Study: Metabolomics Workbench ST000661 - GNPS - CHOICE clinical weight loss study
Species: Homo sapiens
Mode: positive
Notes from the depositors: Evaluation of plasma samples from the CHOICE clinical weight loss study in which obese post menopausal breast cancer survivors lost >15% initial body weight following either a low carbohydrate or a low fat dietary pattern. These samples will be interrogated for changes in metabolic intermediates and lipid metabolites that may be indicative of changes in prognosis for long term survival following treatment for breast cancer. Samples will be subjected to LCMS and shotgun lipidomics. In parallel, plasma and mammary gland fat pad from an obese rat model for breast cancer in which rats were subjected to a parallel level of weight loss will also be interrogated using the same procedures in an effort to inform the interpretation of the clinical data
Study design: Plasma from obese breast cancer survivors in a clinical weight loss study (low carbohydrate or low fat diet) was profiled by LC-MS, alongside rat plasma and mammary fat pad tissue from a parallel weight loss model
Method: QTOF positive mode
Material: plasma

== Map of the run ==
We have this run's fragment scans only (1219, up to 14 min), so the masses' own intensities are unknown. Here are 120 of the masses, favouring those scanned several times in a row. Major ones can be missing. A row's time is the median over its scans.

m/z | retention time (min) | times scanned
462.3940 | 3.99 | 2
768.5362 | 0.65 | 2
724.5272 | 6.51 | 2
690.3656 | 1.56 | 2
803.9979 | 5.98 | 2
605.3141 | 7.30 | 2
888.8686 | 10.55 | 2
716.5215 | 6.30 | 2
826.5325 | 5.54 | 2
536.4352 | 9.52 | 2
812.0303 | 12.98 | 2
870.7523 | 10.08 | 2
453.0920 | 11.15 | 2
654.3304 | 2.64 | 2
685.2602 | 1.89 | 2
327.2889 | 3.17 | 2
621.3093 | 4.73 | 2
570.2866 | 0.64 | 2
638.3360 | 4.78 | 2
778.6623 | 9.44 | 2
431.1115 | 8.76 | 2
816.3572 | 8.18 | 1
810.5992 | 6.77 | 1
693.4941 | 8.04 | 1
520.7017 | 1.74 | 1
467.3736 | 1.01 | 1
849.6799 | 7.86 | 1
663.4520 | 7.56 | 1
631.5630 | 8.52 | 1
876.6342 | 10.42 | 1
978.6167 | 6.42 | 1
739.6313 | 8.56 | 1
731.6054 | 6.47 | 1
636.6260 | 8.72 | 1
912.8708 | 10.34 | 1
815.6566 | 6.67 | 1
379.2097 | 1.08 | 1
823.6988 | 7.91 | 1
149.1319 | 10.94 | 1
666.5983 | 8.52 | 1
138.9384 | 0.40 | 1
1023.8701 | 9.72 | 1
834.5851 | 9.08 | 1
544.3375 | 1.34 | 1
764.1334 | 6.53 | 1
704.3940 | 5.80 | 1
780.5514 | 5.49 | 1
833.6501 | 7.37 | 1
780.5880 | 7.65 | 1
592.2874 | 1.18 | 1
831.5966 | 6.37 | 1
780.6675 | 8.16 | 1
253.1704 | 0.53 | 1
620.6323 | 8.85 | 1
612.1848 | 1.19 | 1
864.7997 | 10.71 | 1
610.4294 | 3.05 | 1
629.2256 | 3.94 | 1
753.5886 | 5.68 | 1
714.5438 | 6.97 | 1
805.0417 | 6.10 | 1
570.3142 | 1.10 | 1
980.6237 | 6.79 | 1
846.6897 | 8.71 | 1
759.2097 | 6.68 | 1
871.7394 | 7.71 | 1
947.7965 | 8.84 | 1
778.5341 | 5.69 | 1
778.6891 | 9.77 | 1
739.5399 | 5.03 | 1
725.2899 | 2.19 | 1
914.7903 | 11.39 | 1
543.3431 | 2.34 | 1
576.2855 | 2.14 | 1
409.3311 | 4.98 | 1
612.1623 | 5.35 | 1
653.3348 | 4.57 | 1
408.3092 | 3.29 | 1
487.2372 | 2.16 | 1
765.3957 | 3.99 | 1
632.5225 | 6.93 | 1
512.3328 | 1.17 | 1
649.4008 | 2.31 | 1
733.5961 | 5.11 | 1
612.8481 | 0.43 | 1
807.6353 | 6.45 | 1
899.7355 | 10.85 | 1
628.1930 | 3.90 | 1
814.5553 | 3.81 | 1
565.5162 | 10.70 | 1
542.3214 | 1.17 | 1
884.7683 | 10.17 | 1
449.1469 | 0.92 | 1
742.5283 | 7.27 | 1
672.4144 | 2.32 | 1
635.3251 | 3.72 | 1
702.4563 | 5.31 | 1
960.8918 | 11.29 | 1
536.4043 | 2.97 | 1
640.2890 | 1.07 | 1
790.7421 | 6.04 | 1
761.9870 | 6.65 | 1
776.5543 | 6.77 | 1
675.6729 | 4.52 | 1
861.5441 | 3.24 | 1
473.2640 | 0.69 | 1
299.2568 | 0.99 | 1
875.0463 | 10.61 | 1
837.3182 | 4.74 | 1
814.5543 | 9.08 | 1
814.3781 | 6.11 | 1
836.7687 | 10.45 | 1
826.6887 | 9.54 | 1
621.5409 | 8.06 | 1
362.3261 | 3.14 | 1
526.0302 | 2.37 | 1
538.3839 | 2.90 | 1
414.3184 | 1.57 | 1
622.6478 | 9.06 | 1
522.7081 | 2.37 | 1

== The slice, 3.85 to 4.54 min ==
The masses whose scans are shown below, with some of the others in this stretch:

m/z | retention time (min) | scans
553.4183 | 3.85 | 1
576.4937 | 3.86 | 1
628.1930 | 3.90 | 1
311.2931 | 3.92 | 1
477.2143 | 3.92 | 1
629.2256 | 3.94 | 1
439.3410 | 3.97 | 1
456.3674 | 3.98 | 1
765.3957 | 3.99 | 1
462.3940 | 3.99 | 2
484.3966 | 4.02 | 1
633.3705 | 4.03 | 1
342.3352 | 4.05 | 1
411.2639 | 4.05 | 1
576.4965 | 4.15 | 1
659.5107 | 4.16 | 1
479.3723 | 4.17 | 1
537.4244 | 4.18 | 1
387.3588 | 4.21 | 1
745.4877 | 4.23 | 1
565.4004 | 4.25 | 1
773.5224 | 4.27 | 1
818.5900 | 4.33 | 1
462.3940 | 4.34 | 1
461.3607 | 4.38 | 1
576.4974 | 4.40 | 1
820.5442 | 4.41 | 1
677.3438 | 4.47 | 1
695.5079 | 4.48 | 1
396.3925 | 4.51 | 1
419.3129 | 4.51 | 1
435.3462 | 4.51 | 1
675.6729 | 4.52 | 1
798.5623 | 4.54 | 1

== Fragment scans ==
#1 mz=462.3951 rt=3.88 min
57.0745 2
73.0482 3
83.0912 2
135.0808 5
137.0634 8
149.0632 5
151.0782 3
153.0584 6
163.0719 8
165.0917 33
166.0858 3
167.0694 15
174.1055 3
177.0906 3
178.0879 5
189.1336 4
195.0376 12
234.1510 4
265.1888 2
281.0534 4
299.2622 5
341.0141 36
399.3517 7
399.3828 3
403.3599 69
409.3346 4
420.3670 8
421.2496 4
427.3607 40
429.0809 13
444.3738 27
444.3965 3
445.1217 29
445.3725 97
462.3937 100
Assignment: Best ion formula, uncertain: C29H52NO3+. This scan alone may not settle the call.

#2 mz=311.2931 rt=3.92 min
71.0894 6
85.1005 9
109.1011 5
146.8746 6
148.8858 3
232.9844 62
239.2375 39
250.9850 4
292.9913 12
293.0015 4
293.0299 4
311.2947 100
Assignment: Ion formula C20H39O2+; adduct and structure open. This scan alone may not settle the call.

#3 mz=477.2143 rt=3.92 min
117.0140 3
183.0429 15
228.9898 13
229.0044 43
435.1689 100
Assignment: Best ion formula, uncertain: C22H39O7P2+. This scan alone may not settle the call. Estimated probability 0.72.
Peak formulas, by exact mass: 435.1689 C19H33O7P2+ (C3H6 lost)

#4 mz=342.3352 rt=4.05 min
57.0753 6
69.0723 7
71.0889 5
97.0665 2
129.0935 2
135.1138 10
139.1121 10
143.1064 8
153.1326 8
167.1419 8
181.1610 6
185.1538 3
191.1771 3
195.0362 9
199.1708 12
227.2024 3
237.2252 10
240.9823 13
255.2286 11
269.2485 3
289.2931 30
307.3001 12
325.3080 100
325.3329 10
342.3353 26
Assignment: Ion formula C21H44NO2+; adduct and structure open. This scan alone may not settle the call.

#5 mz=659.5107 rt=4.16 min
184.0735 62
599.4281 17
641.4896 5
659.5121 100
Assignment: Likely the lipid SM 31:2;O2 (C36H71N2O6P, [M+H]+). Estimated probability 0.75.
Peak formulas, by exact mass: 659.5121 C36H72N2O6P+ (precursor); 184.0735 C5H15NO4P+

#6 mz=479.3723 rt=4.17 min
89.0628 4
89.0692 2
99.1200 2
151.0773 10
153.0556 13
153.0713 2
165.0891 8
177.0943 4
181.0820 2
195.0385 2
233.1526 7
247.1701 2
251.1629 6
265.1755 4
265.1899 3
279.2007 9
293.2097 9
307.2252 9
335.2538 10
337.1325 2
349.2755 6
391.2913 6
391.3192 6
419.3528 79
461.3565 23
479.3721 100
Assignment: Likely formula C29H50O5 ([M+H]+, ion C29H51O5+). This scan alone may not settle the call. Estimated probability 0.86.
Peak formulas, by exact mass: 479.3721 C29H51O5+ (precursor); 419.3528 C27H47O3+ (C2H4O2 lost); 391.3192 C25H43O3+ (C4H8O2 lost); 349.2755 C22H37O3+ (C7H14O2 lost); 233.1526 C15H21O2+; 153.0556 C8H9O3+

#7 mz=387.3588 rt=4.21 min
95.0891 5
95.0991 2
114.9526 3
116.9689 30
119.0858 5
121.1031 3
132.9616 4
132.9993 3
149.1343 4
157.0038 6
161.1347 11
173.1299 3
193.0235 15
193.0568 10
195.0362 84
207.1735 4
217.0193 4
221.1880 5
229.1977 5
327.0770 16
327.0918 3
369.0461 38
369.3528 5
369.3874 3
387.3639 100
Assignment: Best ion formula, uncertain: C27H47O+. This scan alone may not settle the call. Some main peaks are unassigned, so the spectrum may be mixed.

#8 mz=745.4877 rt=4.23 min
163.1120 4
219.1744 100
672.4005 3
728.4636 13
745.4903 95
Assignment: Tentatively CC(C)(C)c1cc(Cn2c(=O)n(Cc3cc(C(C)(C)C)c(O)c(C(C)(C)C)c3)c(=O)n(Cc3cc(C(C)(C)C)c(O)c(C(C)(C)C)c3)c2=O)ccc1O (C44H61N3O6, [M+NH4]+). Estimated probability 0.67. Likely class: Benzene and substituted derivatives.
Peak formulas, by exact mass: 745.4903 C44H65N4O6+ (precursor); 728.4636 C44H62N3O6+ (NH3 lost); 219.1744 C15H23O+; 163.1120 C11H15O+
Possible structures for C44H61N3O6 [M+NH4]+ (probability): CC(C)(C)c1cc(Cn2c(=O)n(Cc3cc(C(C)(C)C)c(O)c(C(C)(C)C)c3)c(=O)n(Cc3cc(C(C)(C)C)c(O)c(C(C)(C)C)c3)c2=O)ccc1O 67%; none of these 33%

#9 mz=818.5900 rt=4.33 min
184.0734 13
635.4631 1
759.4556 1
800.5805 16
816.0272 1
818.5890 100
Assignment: Best ion formula, uncertain: C44H85NO10P+. Estimated probability 0.81. Likely class: Glycerophospholipids. This scan alone may not settle the call.
Peak formulas, by exact mass: 818.5890 C44H85NO10P+ (precursor); 800.5805 C44H83NO9P+ (H2O lost); 635.4631 C34H68O8P+ (C10H17NO2 lost); 184.0734 C5H15NO4P+

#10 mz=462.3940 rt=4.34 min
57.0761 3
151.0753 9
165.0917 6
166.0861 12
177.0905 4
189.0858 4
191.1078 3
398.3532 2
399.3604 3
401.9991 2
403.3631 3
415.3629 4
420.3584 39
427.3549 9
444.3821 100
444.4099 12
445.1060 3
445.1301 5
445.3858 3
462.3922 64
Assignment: Ion formula C29H52NO3+; adduct and structure open. Estimated probability 0.94.
Peak formulas, by exact mass: 462.3922 C29H52NO3+ (precursor); 444.3821 C29H50NO2+ (H2O lost); 420.3584 C27H48O3+•; 177.0905 C11H13O2+; 166.0861 C9H12NO2+; 165.0917 C10H13O2+; 151.0753 C9H11O2+

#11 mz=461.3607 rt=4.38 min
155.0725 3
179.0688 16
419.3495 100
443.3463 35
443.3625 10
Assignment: Ion formula C29H49O4+; adduct and structure open. This scan alone may not settle the call.

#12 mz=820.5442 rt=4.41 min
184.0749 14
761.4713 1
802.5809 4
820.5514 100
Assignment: Likely formula C46H78NO9P ([M+H]+, ion C46H79NO9P+). This scan alone may not settle the call. Estimated probability 0.75.
Peak formulas, by exact mass: 820.5514 C46H79NO9P+ (precursor); 184.0749 C12H10NO+

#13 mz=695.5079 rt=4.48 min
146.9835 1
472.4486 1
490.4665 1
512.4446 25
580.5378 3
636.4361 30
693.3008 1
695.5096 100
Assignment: [M+Na]+ of SM 32:2;O2, C37H73N2O6P. Estimated probability 0.96.
Peak formulas, by exact mass: 695.5096 C37H73N2NaO6P+ (precursor); 636.4361 C34H64NNaO6P+ (C3H9N lost)

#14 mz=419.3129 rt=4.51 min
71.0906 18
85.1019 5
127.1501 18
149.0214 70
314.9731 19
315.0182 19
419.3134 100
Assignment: Likely formula C26H42O4 ([M+H]+, ion C26H43O4+).

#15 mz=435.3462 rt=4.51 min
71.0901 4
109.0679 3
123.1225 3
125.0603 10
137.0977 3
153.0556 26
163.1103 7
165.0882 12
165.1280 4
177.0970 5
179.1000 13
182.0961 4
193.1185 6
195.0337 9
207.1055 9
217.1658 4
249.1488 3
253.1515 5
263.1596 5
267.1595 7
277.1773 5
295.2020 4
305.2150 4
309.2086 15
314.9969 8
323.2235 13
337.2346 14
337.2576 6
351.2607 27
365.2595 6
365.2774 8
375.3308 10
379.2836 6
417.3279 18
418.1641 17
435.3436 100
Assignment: Neutral losses: C4H8 to 379.2836. By mass alone: 165.1280 C11H17O+, 153.0556 C8H9O3+, 125.0603 C7H9O2+.

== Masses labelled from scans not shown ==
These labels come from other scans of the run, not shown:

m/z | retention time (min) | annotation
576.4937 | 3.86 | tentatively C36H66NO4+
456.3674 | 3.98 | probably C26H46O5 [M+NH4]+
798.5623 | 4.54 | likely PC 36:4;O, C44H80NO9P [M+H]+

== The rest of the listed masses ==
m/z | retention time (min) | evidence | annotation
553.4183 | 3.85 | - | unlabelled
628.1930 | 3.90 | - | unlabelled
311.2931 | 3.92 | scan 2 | probably C20H39O2+
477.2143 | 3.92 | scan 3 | tentatively C22H39O7P2+
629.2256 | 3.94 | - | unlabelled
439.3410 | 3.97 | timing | probably [M+H]+ of the molecule that gives 456.3674 (C26H46O5)
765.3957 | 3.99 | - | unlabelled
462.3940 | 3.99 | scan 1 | tentatively C29H52NO3+
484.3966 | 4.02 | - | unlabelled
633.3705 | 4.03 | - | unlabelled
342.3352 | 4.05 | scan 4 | probably C21H44NO2+
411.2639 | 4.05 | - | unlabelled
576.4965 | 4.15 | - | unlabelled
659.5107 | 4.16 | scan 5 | likely SM 31:2;O2, C36H71N2O6P [M+H]+
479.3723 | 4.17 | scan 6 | probably C29H50O5 [M+H]+
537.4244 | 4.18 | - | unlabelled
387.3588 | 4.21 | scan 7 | tentatively C27H47O+ (the spectrum may be mixed)
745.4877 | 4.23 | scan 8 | tentatively CC(C)(C)c1cc(Cn2c(=O)n(Cc3cc(C(C)(C)C)c(O)c(C(C)(C)C)c3)c(=O)n(Cc3cc(C(C)(C)C)c(O)c(C(C)(C)C)c3)c2=O)ccc1O, C44H61N3O6 [M+NH4]+, usually a lab contaminant
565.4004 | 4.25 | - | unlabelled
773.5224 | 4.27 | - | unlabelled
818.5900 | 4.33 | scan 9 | tentatively C44H85NO10P+
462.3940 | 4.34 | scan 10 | C29H52NO3+
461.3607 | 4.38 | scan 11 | probably C29H49O4+
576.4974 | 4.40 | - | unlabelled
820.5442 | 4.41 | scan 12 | probably C46H78NO9P [M+H]+
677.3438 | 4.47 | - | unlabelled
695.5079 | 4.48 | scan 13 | SM 32:2;O2, C37H73N2O6P [M+Na]+
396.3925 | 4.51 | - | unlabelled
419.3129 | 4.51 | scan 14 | probably C26H42O4 [M+H]+
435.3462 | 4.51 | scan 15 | unlabelled
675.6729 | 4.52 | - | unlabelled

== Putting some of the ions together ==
- At 3.98 min, 2 masses probably come from one molecule, C26H46O5: 456.3674 [M+NH4]+ and 439.3410 [M+H]+.